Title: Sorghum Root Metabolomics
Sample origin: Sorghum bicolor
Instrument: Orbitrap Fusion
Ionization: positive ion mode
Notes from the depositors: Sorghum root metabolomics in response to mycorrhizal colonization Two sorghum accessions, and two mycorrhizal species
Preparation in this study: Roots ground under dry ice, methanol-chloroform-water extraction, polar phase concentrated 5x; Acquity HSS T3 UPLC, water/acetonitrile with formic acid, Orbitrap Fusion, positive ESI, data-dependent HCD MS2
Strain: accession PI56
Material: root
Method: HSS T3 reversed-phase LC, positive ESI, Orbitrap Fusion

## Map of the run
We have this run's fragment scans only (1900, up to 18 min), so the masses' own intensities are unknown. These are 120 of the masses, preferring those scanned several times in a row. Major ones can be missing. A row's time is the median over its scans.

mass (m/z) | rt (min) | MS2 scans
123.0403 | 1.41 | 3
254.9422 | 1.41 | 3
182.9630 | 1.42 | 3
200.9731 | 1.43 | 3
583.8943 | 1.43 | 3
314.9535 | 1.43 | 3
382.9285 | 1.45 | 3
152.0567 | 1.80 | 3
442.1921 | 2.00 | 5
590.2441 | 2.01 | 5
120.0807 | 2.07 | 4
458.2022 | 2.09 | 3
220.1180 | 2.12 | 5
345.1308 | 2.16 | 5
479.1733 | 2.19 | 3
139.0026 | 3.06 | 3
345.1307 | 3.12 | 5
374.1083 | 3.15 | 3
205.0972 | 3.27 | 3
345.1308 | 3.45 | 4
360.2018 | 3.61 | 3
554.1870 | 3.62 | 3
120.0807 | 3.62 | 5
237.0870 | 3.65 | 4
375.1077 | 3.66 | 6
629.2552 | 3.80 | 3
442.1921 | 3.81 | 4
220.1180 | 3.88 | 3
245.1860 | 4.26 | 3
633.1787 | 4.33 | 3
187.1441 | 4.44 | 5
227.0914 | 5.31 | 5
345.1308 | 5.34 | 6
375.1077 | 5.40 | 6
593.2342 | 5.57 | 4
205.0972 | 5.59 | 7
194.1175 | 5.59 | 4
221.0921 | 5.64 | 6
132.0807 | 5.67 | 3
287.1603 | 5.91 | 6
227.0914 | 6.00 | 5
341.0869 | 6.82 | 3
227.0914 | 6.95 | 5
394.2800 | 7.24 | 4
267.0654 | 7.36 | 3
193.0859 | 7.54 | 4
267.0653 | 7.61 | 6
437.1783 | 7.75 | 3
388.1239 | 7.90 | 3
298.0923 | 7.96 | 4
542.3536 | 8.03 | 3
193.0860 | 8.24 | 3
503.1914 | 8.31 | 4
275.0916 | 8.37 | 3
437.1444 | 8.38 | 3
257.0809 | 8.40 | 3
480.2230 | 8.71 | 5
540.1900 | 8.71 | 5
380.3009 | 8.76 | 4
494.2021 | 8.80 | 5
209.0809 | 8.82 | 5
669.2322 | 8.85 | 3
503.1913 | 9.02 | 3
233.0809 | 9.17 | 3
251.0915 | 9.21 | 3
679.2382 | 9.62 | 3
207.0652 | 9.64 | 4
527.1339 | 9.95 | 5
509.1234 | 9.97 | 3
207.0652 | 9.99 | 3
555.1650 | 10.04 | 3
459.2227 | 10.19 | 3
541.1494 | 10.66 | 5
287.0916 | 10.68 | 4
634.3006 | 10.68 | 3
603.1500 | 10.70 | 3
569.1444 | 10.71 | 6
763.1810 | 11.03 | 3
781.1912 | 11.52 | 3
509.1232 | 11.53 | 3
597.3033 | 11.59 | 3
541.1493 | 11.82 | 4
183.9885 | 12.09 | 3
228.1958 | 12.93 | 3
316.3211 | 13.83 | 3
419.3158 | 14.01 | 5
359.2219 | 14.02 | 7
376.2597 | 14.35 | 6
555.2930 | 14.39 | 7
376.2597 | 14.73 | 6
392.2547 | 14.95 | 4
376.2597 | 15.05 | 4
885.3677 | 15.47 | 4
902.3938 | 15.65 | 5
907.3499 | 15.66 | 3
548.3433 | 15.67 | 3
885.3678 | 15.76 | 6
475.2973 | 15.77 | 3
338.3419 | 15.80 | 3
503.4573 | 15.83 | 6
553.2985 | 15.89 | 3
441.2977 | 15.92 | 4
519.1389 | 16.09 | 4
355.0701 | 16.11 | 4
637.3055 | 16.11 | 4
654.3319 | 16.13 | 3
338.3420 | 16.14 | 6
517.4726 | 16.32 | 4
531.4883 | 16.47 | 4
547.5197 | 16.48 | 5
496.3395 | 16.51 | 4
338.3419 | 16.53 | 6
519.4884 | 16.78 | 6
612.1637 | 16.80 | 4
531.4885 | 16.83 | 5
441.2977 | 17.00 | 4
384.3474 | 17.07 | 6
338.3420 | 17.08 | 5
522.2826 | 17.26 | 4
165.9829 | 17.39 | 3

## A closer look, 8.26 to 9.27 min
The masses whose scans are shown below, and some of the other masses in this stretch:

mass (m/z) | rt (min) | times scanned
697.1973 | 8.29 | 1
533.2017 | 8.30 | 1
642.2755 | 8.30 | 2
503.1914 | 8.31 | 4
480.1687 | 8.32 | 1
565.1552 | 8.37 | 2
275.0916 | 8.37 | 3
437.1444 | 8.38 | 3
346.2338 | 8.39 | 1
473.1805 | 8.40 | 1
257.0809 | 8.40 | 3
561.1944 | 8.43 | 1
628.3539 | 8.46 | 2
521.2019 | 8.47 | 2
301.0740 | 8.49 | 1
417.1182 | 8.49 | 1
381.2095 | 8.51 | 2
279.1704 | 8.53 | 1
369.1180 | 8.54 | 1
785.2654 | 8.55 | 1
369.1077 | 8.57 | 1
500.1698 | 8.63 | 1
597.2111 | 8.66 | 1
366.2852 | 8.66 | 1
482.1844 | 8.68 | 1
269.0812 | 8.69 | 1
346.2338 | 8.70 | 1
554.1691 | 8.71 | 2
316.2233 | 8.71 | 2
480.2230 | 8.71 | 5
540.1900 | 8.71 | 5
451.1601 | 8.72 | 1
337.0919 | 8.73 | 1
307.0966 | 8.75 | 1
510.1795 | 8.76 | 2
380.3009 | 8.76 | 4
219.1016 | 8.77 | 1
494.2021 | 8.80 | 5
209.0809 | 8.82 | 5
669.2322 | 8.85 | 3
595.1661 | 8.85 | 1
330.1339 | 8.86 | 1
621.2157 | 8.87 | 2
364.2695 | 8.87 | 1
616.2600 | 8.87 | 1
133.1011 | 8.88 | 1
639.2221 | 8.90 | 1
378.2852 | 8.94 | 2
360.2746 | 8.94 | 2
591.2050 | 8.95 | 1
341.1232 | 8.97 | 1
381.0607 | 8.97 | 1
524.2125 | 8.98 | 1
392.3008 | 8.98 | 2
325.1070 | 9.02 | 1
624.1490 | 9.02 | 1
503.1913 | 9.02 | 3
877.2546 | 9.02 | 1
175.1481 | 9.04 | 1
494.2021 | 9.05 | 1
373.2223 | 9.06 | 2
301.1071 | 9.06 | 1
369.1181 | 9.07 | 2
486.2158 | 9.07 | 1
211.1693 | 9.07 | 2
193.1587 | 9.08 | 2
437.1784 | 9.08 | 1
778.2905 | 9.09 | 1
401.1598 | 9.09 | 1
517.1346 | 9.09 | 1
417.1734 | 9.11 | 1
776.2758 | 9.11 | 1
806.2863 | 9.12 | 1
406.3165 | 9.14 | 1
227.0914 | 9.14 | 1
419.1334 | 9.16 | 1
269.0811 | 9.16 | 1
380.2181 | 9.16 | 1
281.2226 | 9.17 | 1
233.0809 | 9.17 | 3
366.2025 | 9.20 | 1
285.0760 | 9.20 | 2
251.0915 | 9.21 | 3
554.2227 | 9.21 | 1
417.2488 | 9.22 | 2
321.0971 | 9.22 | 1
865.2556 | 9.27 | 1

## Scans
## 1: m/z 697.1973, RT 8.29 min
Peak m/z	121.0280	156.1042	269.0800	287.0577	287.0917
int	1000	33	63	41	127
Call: Ion formula probably C31H37O18+.
Peak assignments: m/z 269.0800 C16H13O4+; m/z 121.0280 C7H5O2+

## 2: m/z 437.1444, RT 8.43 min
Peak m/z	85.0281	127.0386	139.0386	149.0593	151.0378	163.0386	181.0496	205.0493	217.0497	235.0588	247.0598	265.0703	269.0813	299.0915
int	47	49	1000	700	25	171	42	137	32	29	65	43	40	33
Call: [M+H]+ of C21H24O10; a weak lead is OCC1OC(Oc2cc(O)c3c(c2)OC(c2ccc(O)cc2)C(O)C3)C(O)C(O)C1O or something close to it. Likely class: Flavonoids. A better scan would help confirm this.
Peak assignments: m/z 265.0703 C13H13O6+; m/z 247.0598 C13H11O5+; m/z 205.0493 C11H9O4+; m/z 181.0496 C9H9O4+; m/z 163.0386 C9H7O3+; m/z 149.0593 C9H9O2+; m/z 139.0386 C7H7O3+; m/z 127.0386 C6H7O3+; m/z 85.0281 C4H5O2+

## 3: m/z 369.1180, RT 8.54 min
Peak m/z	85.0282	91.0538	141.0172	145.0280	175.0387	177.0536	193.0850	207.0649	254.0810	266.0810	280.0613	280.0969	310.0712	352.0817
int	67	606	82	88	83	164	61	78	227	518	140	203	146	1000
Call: Small ions: 91.0538 C7H7+, 85.0282 C4H5O2+. Commonly read as 91.0538 (benzyl or tropylium), though other structures fit. No formula scored well. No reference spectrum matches.

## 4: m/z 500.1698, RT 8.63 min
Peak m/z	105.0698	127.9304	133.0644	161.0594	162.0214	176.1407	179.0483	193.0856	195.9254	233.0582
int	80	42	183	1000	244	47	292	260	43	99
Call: [M+H]+ of C21H29N3O9S; a weak lead is S-sinapylglutathione, COc1cc(C=CCSCC(NC(=O)CCC(N)C(=O)O)C(=O)NCC(=O)O)cc(OC)c1O or something close to it. Likely class: Carboxylic acids and derivatives.
Ranked candidates for C21H29N3O9S [M+H]+: S-sinapylglutathione, COc1cc(C=CCSCC(NC(=O)CCC(N)C(=O)O)C(=O)NCC(=O)O)cc(OC)c1O, p=43%; sinapyl-glutathione, COc1cc(C=CCNC(CCC(=O)NC(CS)C(=O)NCC(=O)O)C(=O)O)cc(OC)c1O, p=6%; none of these, p=51%
Peak assignments: m/z 193.0856 C11H13O3+; m/z 162.0214 C5H8NO3S+; m/z 161.0594 C10H9O2+; m/z 133.0644 C9H9O+; m/z 105.0698 C8H9+

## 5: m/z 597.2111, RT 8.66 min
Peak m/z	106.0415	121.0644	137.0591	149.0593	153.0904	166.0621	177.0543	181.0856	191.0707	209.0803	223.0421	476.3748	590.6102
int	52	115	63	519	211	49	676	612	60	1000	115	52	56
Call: Small ions: 121.0644 C8H9O+. Tentative formulas, best first: C21H38N2NaO16+ 0.26. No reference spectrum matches.

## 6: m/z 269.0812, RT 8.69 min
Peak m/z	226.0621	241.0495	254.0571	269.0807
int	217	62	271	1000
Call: C16H13O4+; most likely C16H12O4 as [M+H]+. No structure assigned.
Peak assignments: m/z 269.0807 precursor; m/z 254.0571 C15H10O4+•; m/z 241.0495 C14H9O4+ loss of C2H4; m/z 226.0621 C14H10O3+•

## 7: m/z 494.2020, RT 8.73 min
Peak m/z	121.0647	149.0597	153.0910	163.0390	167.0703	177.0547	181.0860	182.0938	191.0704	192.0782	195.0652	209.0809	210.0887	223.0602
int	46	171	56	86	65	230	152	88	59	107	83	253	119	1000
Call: C24H32NO10+; most likely C24H28O10 as [M+NH4]+. No structure assigned.
Ranked candidates for C24H28O10 [M+NH4]+: COc1cc(C(=O)C(COC(C)=O)Oc2c(OC)cc(C)cc2OC)cc(OC)c1OC(C)=O, p=8%; COc1cc(C(OC(C)=O)C(C)Oc2c(OC)cc(C=CC(=O)O)cc2OC)cc(OC)c1O (in silico), p=4%; none of these, p=88%
Peak assignments: m/z 223.0602 C11H11O5+; m/z 210.0887 C11H14O4+•; m/z 209.0809 C11H13O4+; m/z 195.0652 C10H11O4+; m/z 192.0782 C11H12O3+•; m/z 191.0704 C11H11O3+; m/z 181.0860 C10H13O3+; m/z 177.0547 C10H9O3+; m/z 167.0703 C9H11O3+; m/z 163.0390 C9H7O3+; m/z 153.0910 C9H13O2+; m/z 149.0597 C9H9O2+; m/z 121.0647 C8H9O+

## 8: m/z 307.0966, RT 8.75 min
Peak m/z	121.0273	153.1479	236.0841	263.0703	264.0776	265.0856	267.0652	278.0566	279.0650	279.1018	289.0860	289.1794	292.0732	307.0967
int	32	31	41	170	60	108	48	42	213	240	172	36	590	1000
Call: Composition C19H15O4+; not identified further.

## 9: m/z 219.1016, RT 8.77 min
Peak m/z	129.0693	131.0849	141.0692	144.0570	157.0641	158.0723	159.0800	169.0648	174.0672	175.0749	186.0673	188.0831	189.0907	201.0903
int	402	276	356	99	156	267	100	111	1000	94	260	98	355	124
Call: Composition C13H15O3+; not identified further.
Peak assignments: m/z 201.0903 C13H13O2+ loss of H2O; m/z 189.0907 C12H13O2+ loss of CH2O; m/z 186.0673 C12H10O2+•; m/z 175.0749 C11H11O2+ loss of C2H4O; m/z 174.0672 C11H10O2+•; m/z 169.0648 C12H9O+; m/z 159.0800 C11H11O+ loss of C2H4O2; m/z 158.0723 C11H10O+•; m/z 157.0641 C11H9O+ loss of C2H6O2; m/z 141.0692 C11H9+ loss of C2H6O3; m/z 131.0849 C10H11+ loss of C3H4O3; m/z 129.0693 C10H9+ loss of C3H6O3

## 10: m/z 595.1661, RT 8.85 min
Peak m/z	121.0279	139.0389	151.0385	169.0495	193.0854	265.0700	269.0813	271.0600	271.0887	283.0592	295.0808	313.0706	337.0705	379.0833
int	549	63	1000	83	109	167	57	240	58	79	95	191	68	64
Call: Composition C27H31O15+; not identified further.
Peak assignments: m/z 337.0705 C19H13O6+; m/z 313.0706 C17H13O6+; m/z 295.0808 C14H15O7+; m/z 283.0592 C16H11O5+; m/z 271.0600 C15H11O5+; m/z 265.0700 C13H13O6+; m/z 193.0854 C11H13O3+; m/z 169.0495 C8H9O4+; m/z 151.0385 C8H7O3+; m/z 139.0389 C7H7O3+; m/z 121.0279 C7H5O2+

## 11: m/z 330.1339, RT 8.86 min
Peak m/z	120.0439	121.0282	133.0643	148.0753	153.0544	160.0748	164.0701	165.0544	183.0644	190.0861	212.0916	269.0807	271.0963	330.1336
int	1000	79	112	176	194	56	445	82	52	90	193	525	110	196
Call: C18H20NO5+; most likely C18H19NO5 as [M+H]+. No structure assigned.
Peak assignments: m/z 330.1336 precursor; m/z 271.0963 C16H15O4+ loss of C2H5NO; m/z 269.0807 C16H13O4+ loss of C2H7NO; m/z 212.0916 C10H14NO4+; m/z 190.0861 C11H12NO2+; m/z 183.0644 C9H11O4+; m/z 165.0544 C9H9O3+; m/z 164.0701 C9H10NO2+; m/z 160.0748 C10H10NO+; m/z 153.0544 C8H9O3+; m/z 148.0753 C9H10NO+; m/z 133.0643 C9H9O+; m/z 121.0282 C7H5O2+; m/z 120.0439 C7H6NO+

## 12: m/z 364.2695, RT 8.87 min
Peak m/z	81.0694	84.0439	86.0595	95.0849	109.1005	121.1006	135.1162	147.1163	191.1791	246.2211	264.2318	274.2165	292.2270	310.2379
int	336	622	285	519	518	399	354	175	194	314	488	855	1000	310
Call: C18H38NO6+; most likely C18H37NO6 as [M+H]+. No structure assigned.
Ranked candidates for C18H37NO6 [M+H]+: OCCCC(O)CCCCCCCCC(O)C1NC(CO)C(O)C1O, p=23%; OCCCCC(O)CCCCCCCC(O)C1NC(CO)C(O)C1O (in silico), p=6%; OCCCC(O)C(O)CCCCCCCCC1NC(CO)C(O)C1O, p=4%; none of these, p=67%
Peak assignments: m/z 292.2270 C18H30NO2+; m/z 274.2165 C18H28NO+; m/z 264.2318 C17H30NO+; m/z 246.2211 C17H28N+; m/z 191.1791 C14H23+; m/z 147.1163 C11H15+; m/z 135.1162 C10H15+; m/z 121.1006 C9H13+; m/z 109.1005 C8H13+; m/z 95.0849 C7H11+; m/z 86.0595 C4H8NO+; m/z 84.0439 C4H6NO+; m/z 81.0694 C6H9+

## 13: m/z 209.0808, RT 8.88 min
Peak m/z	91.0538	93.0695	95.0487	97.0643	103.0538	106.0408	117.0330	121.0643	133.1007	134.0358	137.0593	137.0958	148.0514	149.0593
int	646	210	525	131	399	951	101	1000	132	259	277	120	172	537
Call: Composition C11H13O4+; not identified further.
Peak assignments: m/z 149.0593 C9H9O2+ loss of C2H4O2; m/z 148.0514 C9H8O2+•; m/z 137.0958 C9H13O+ loss of C2O3; m/z 137.0593 C8H9O2+ loss of C3H4O2; m/z 134.0358 C8H6O2+•; m/z 121.0643 C8H9O+ loss of C3H4O3; m/z 117.0330 C8H5O+ loss of C3H8O3; m/z 106.0408 C7H6O+•; m/z 103.0538 C8H7+; m/z 97.0643 C6H9O+; m/z 95.0487 C6H7O+; m/z 93.0695 C7H9+; m/z 91.0538 C7H7+

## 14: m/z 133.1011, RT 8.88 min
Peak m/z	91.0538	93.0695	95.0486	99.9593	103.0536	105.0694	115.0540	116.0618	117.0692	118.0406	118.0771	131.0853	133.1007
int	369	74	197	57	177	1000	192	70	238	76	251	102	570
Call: Composition C10H13+; not identified further. Likely class: Benzene and substituted derivatives.
Peak assignments: m/z 133.1007 precursor; m/z 118.0771 C9H10+•; m/z 117.0692 C9H9+ loss of CH4; m/z 105.0694 C8H9+ loss of C2H4; m/z 103.0536 C8H7+ loss of C2H6; m/z 93.0695 C7H9+ loss of C3H4; m/z 91.0538 C7H7+ loss of C3H6

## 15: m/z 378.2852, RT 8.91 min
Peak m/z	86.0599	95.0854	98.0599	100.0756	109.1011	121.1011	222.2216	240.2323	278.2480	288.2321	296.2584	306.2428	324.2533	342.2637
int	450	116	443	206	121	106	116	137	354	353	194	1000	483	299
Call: Composition C19H40NO6+; not identified further.
Peak assignments: m/z 342.2637 C19H36NO4+ loss of 2 H2O; m/z 324.2533 C19H34NO3+ loss of 3 H2O; m/z 306.2428 C19H32NO2+; m/z 296.2584 C18H34NO2+; m/z 288.2321 C19H30NO+; m/z 278.2480 C18H32NO+; m/z 240.2323 C15H30NO+; m/z 121.1011 C9H13+; m/z 109.1011 C8H13+; m/z 100.0756 C5H10NO+; m/z 98.0599 C5H8NO+; m/z 95.0854 C7H11+; m/z 86.0599 C4H8NO+

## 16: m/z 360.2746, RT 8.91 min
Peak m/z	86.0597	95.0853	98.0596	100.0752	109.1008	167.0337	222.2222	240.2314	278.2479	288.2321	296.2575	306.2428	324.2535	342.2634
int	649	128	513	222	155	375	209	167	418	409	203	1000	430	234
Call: Composition C19H38NO5+; not identified further.
Peak assignments: m/z 342.2634 C19H36NO4+ loss of H2O; m/z 306.2428 C19H32NO2+ loss of 3 H2O; m/z 296.2575 C18H34NO2+ loss of CH2O2 + H2O; m/z 288.2321 C19H30NO+; m/z 278.2479 C18H32NO+; m/z 240.2314 C15H30NO+; m/z 109.1008 C8H13+; m/z 100.0752 C5H10NO+; m/z 98.0596 C5H8NO+; m/z 95.0853 C7H11+; m/z 86.0597 C4H8NO+

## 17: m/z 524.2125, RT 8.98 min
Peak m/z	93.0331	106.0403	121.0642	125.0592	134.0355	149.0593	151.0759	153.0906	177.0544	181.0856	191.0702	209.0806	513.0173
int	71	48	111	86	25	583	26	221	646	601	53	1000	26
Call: Composition C25H34NO11+; not identified further.
Peak assignments: m/z 209.0806 C11H13O4+; m/z 191.0702 C11H11O3+; m/z 181.0856 C10H13O3+; m/z 177.0544 C10H9O3+; m/z 153.0906 C9H13O2+; m/z 149.0593 C9H9O2+; m/z 125.0592 C7H9O2+; m/z 121.0642 C8H9O+; m/z 93.0331 C6H5O+

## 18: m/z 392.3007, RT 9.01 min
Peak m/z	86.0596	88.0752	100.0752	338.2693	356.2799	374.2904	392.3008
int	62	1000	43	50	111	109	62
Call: C20H42NO6+; most likely C20H41NO6 as [M+H]+. No structure assigned.
Peak assignments: m/z 392.3008 precursor; m/z 100.0752 C5H10NO+; m/z 88.0752 C4H10NO+; m/z 86.0596 C4H8NO+

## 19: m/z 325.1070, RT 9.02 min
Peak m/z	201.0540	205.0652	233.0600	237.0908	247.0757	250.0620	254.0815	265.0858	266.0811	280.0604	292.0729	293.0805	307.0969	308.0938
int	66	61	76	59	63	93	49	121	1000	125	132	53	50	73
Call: Ion formula probably C19H17O5+.

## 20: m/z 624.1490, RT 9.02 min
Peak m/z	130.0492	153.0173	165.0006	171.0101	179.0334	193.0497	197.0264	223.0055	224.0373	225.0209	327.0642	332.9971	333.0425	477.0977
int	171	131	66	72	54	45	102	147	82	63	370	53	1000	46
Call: Composition C26H30N3O13S+; not identified further. Likely class: Carboxylic acids and derivatives.
Peak assignments: m/z 333.0425 C16H13O6S+; m/z 225.0209 C10H9O4S+; m/z 224.0373 C10H10NO3S+; m/z 223.0055 C10H7O4S+; m/z 197.0264 C9H9O3S+; m/z 193.0497 C10H9O4+; m/z 179.0334 C9H7O4+; m/z 171.0101 C7H7O3S+; m/z 165.0006 C8H5O2S+; m/z 153.0173 C7H5O4+; m/z 130.0492 C5H8NO3+

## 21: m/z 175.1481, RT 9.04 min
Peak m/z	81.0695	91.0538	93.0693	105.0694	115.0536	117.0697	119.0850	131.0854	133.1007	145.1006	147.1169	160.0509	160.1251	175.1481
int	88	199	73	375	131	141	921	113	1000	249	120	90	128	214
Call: Composition C13H19+; not identified further.
Peak assignments: m/z 175.1481 precursor; m/z 160.1251 C12H16+•; m/z 147.1169 C11H15+ loss of C2H4; m/z 145.1006 C11H13+ loss of C2H6; m/z 133.1007 C10H13+ loss of C3H6; m/z 131.0854 C10H11+ loss of C3H8; m/z 119.0850 C9H11+ loss of C4H8; m/z 117.0697 C9H9+ loss of C4H10; m/z 105.0694 C8H9+ loss of C5H10; m/z 93.0693 C7H9+ loss of C6H10; m/z 91.0538 C7H7+ loss of C6H12; m/z 81.0695 C6H9+ loss of C7H10

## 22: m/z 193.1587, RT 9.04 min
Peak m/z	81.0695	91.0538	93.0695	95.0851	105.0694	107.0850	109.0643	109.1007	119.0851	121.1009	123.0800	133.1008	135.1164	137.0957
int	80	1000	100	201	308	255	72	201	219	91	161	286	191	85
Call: Composition C13H21O+; not identified further.
Peak assignments: m/z 137.0957 C9H13O+ loss of C4H8; m/z 135.1164 C10H15+ loss of C3H6O; m/z 133.1008 C10H13+ loss of C3H8O; m/z 123.0800 C8H11O+ loss of C5H10; m/z 121.1009 C9H13+ loss of C4H8O; m/z 119.0851 C9H11+ loss of C4H10O; m/z 109.1007 C8H13+ loss of C5H8O; m/z 109.0643 C7H9O+ loss of C6H12; m/z 107.0850 C8H11+ loss of C5H10O; m/z 105.0694 C8H9+ loss of C5H12O; m/z 95.0851 C7H11+ loss of C6H10O; m/z 93.0695 C7H9+; m/z 91.0538 C7H7+; m/z 81.0695 C6H9+

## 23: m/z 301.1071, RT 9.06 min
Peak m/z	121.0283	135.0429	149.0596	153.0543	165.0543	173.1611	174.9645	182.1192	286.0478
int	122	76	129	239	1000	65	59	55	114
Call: C17H17O5+; most likely C17H16O5 as [M+H]+. No structure assigned.
Peak assignments: m/z 165.0543 C9H9O3+; m/z 153.0543 C8H9O3+; m/z 149.0596 C9H9O2+; m/z 135.0429 C8H7O2+; m/z 121.0283 C7H5O2+

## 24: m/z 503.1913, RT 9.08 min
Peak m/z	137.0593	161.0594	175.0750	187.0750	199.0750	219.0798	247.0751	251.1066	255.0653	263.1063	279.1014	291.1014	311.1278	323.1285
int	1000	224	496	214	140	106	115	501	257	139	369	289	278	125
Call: Composition C26H31O10+; not identified further.
Peak assignments: m/z 311.1278 C19H19O4+; m/z 291.1014 C19H15O3+; m/z 279.1014 C18H15O3+; m/z 263.1063 C18H15O2+; m/z 255.0653 C15H11O4+; m/z 251.1066 C17H15O2+; m/z 247.0751 C17H11O2+; m/z 219.0798 C16H11O+; m/z 199.0750 C13H11O2+; m/z 187.0750 C12H11O2+; m/z 175.0750 C11H11O2+; m/z 161.0594 C10H9O2+; m/z 137.0593 C8H9O2+

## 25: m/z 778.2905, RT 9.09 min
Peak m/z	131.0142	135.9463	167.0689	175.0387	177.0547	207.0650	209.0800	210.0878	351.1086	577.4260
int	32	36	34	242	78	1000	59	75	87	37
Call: C37H48NO17+; most likely C37H44O17 as [M+NH4]+. No structure assigned.
Peak assignments: m/z 209.0800 C11H13O4+; m/z 207.0650 C11H11O4+; m/z 177.0547 C10H9O3+; m/z 175.0387 C10H7O3+

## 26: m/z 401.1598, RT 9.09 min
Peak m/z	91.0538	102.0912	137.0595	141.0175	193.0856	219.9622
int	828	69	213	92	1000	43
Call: Ion formula probably C22H25O7+.
Peak assignments: m/z 193.0856 C11H13O3+; m/z 141.0175 C6H5O4+; m/z 137.0595 C8H9O2+; m/z 91.0538 C7H7+

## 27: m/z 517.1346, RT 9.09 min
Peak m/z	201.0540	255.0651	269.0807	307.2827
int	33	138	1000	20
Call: Composition C25H25O12+; not identified further.
Ranked candidates for C25H24O12 [M+H]+: 6'-Malonyl Ononin, COc1ccc(-c2coc3cc(OC4OC(COC(=O)CC(=O)O)C(O)C(O)C4O)ccc3c2=O)cc1, p=13%; Cc1ccc(-c2coc3cc(OC4OC(COC(=O)CC(=O)O)C(O)C(O)C4O)cc(O)c3c2=O)cc1, p=11%; 4-Malonyl ononin (NMR), COc1ccc(-c2coc3cc(OC4OC(CO)C(OC(=O)CC(=O)O)C(O)C4O)ccc3c2=O)cc1, p=4%; none of these, p=72%
Peak assignments: m/z 269.0807 C16H13O4+; m/z 255.0651 C15H11O4+

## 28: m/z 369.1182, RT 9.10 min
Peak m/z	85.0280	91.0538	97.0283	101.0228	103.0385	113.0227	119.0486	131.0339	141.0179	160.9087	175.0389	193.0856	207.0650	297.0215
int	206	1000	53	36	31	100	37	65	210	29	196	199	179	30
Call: Composition C17H21O9+; not identified further. Likely class: Organooxygen compounds.
Peak assignments: m/z 207.0650 C11H11O4+; m/z 193.0856 C11H13O3+; m/z 175.0389 C10H7O3+; m/z 141.0179 C6H5O4+; m/z 131.0339 C5H7O4+; m/z 113.0227 C5H5O3+; m/z 97.0283 C5H5O2+; m/z 91.0538 C7H7+; m/z 85.0280 C4H5O2+

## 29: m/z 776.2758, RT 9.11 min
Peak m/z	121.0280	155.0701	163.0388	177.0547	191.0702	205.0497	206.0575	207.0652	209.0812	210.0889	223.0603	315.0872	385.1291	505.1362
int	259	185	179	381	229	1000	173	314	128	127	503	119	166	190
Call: C37H46NO17+; most likely C37H42O17 as [M+NH4]+. No structure assigned.
Peak assignments: m/z 505.1362 C27H23NO9+•; m/z 385.1291 C24H19NO4+•; m/z 315.0872 C20H13NO3+•; m/z 223.0603 C11H11O5+; m/z 210.0889 C11H14O4+•; m/z 209.0812 C11H13O4+; m/z 207.0652 C11H11O4+; m/z 206.0575 C11H10O4+•; m/z 205.0497 C11H9O4+; m/z 191.0702 C11H11O3+; m/z 177.0547 C10H9O3+; m/z 163.0388 C9H7O3+; m/z 155.0701 C8H11O3+; m/z 121.0280 C7H5O2+

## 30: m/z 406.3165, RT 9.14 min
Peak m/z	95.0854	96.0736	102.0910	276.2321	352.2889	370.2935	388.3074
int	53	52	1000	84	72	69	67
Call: C21H44NO6+; most likely C21H43NO6 as [M+H]+. No structure assigned. Likely class: Fatty Acyls.
Peak assignments: m/z 370.2935 C21H40NO4+ loss of 2 H2O; m/z 276.2321 C18H30NO+; m/z 102.0910 C5H12NO+; m/z 95.0854 C7H11+

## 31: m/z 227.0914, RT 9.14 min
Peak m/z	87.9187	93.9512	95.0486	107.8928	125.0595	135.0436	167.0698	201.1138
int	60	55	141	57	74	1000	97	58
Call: C11H15O5+; most likely C11H14O5 as [M+H]+. No structure assigned.
Peak assignments: m/z 167.0698 C9H11O3+ loss of C2H4O2; m/z 135.0436 C8H7O2+ loss of C3H8O3; m/z 125.0595 C7H9O2+; m/z 95.0486 C6H7O+

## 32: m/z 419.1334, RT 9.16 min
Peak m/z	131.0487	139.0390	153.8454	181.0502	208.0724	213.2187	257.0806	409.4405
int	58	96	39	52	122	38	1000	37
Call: C21H23O9+; most likely C21H22O9 as [M+H]+. No structure assigned.
Peak assignments: m/z 257.0806 C15H13O4+; m/z 208.0724 C11H12O4+•; m/z 139.0390 C7H7O3+; m/z 131.0487 C9H7O+

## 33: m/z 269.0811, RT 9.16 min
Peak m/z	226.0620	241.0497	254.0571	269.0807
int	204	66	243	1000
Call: C16H13O4+; most likely C16H12O4 as [M+H]+. No structure assigned.
Peak assignments: m/z 269.0807 precursor; m/z 254.0571 C15H10O4+•; m/z 241.0497 C14H9O4+ loss of C2H4; m/z 226.0620 C14H10O3+•

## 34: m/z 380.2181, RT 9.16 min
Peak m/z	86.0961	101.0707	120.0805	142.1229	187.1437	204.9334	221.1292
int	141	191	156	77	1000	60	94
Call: C19H30N3O5+; most likely C19H29N3O5 as [M+H]+. No structure assigned. Likely class: Polypeptides.
Ranked candidates for C19H29N3O5 [M+H]+: Thr-Ile-Phe, CCC(C)C(NC(=O)C(N)C(C)O)C(=O)NC(Cc1ccccc1)C(=O)O, p=44%; Thr-Leu-Phe, CC(C)CC(NC(=O)C(N)C(C)O)C(=O)NC(Cc1ccccc1)C(=O)O, p=7%; none of these, p=49%
Peak assignments: m/z 187.1437 C9H19N2O2+; m/z 142.1229 C8H16NO+; m/z 120.0805 C8H10N+; m/z 101.0707 C4H9N2O+; m/z 86.0961 C5H12N+

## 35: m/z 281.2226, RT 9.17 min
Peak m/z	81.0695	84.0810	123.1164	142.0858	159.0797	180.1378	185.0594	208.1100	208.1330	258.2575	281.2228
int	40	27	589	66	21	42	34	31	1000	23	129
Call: C16H29N2O2+; most likely C16H28N2O2 as [M+H]+. No structure assigned.
Ranked candidates for C16H28N2O2 [M+H]+: CC(C)C1CC(=O)N(C2CC(C)(C)NC(C)(C)C2)C1=O, p=23%; CCCC1CC(=O)N(C2CC(C)(C)NC(C)(C)C2)C1=O, p=8%; none of these, p=69%
Peak assignments: m/z 281.2228 precursor; m/z 208.1330 C12H18NO2+ loss of C4H11N; m/z 180.1378 C11H18NO+; m/z 142.0858 C7H12NO2+; m/z 123.1164 C9H15+; m/z 81.0695 C6H9+

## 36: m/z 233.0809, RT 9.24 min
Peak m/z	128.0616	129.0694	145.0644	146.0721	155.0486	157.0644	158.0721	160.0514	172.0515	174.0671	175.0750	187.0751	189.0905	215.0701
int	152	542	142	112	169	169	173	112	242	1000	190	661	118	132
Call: Composition C13H13O4+; not identified further. May be an in-source fragment.
Peak assignments: m/z 215.0701 C13H11O3+ loss of H2O; m/z 189.0905 C12H13O2+ loss of CO2; m/z 187.0751 C12H11O2+ loss of CH2O2; m/z 175.0750 C11H11O2+ loss of C2H2O2; m/z 174.0671 C11H10O2+•; m/z 172.0515 C11H8O2+•; m/z 160.0514 C10H8O2+•; m/z 158.0721 C11H10O+•; m/z 157.0644 C11H9O+ loss of C2H4O3; m/z 155.0486 C11H7O+ loss of C2H6O3; m/z 146.0721 C10H10O+•; m/z 145.0644 C10H9O+ loss of C3H4O3; m/z 129.0694 C10H9+; m/z 128.0616 C10H8+•

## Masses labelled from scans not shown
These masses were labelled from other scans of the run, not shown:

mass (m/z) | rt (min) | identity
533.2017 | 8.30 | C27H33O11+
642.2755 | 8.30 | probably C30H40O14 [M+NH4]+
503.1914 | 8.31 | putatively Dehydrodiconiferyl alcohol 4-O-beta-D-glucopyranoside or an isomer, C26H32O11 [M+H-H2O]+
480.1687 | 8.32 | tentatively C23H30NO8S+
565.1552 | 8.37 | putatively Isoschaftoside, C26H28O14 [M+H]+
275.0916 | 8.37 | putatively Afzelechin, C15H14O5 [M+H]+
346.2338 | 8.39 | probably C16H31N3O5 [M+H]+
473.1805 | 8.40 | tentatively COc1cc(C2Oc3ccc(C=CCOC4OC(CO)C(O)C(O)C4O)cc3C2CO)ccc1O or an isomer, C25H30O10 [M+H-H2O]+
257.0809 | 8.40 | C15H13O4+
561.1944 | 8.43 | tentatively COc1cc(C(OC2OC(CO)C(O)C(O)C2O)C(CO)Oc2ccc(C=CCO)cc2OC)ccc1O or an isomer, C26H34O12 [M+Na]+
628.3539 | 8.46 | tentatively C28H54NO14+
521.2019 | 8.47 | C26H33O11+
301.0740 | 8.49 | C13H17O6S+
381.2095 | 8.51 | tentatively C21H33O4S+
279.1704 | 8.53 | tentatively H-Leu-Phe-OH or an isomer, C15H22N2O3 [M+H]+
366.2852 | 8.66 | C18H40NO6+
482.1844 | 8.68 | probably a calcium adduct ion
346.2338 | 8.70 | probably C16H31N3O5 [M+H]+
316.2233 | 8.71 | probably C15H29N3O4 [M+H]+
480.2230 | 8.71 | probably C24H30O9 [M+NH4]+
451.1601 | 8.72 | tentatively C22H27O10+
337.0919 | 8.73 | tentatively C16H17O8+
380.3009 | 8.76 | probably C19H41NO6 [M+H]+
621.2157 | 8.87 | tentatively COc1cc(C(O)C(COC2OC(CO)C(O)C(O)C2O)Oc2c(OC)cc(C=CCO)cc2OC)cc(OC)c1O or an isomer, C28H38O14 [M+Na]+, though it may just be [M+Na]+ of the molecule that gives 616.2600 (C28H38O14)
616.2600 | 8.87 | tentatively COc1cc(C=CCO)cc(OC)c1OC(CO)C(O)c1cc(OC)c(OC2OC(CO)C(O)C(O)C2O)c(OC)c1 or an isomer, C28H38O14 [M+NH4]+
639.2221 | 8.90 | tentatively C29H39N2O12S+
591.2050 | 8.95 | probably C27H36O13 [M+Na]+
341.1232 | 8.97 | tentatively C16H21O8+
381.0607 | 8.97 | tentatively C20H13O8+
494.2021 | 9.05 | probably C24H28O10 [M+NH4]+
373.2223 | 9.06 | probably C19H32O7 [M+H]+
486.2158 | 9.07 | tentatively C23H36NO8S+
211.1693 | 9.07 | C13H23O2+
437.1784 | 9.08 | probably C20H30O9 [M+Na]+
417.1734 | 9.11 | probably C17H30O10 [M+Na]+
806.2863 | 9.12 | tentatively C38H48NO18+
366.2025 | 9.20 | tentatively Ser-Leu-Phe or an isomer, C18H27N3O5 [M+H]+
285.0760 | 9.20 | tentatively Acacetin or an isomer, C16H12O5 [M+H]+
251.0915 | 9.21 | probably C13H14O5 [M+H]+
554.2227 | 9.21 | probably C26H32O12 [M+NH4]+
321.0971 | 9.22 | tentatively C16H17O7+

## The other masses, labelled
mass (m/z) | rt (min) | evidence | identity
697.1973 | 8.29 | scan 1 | tentatively C31H37O18+
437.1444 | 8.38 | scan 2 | tentatively OCC1OC(Oc2cc(O)c3c(c2)OC(c2ccc(O)cc2)C(O)C3)C(O)C(O)C1O or an isomer, C21H24O10 [M+H]+
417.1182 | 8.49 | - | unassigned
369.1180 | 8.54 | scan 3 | unassigned
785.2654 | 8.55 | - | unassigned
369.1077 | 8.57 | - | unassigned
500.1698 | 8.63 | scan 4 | tentatively S-sinapylglutathione or an isomer, C21H29N3O9S [M+H]+
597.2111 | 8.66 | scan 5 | unassigned
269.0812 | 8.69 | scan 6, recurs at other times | probably C16H12O4 [M+H]+ (perhaps background, or a peak's tail)
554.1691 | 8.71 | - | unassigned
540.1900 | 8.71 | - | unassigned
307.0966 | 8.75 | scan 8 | probably C19H15O4+
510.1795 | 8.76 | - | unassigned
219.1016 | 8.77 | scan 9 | C13H15O3+
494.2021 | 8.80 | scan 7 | probably C24H28O10 [M+NH4]+
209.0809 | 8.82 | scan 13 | C11H13O4+
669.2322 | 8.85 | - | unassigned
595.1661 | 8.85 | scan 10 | C27H31O15+
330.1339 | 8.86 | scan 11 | probably C18H19NO5 [M+H]+
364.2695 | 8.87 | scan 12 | probably C18H37NO6 [M+H]+
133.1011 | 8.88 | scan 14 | C10H13+
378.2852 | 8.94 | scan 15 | C19H40NO6+
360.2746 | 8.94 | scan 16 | C19H38NO5+
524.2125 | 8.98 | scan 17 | C25H34NO11+
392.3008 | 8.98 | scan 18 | probably C20H41NO6 [M+H]+
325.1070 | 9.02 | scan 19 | tentatively C19H17O5+
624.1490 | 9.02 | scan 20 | C26H30N3O13S+
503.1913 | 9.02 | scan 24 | C26H31O10+
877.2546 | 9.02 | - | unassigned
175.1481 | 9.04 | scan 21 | C13H19+
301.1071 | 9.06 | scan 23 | probably C17H16O5 [M+H]+
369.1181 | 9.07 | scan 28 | C17H21O9+
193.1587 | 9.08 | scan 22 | C13H21O+
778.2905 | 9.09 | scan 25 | probably C37H44O17 [M+NH4]+
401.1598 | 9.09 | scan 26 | tentatively C22H25O7+
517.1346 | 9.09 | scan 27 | C25H25O12+
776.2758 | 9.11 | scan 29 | probably C37H42O17 [M+NH4]+
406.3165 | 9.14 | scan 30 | probably C21H43NO6 [M+H]+
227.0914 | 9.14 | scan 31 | probably C11H14O5 [M+H]+
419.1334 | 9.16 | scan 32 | probably C21H22O9 [M+H]+
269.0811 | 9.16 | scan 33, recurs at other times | probably C16H12O4 [M+H]+ (perhaps background, or a peak's tail)
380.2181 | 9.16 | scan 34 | probably C19H29N3O5 [M+H]+
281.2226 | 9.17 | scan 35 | probably C16H28N2O2 [M+H]+
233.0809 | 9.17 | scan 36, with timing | probably [M+H-H2O]+ of the molecule that gives 251.0915 (C13H14O5)
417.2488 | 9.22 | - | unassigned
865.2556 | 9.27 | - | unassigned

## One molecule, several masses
- At 9.21 min, 2 masses probably come from one molecule, C13H14O5: 251.0915 [M+H]+ and 233.0809 [M+H-H2O]+.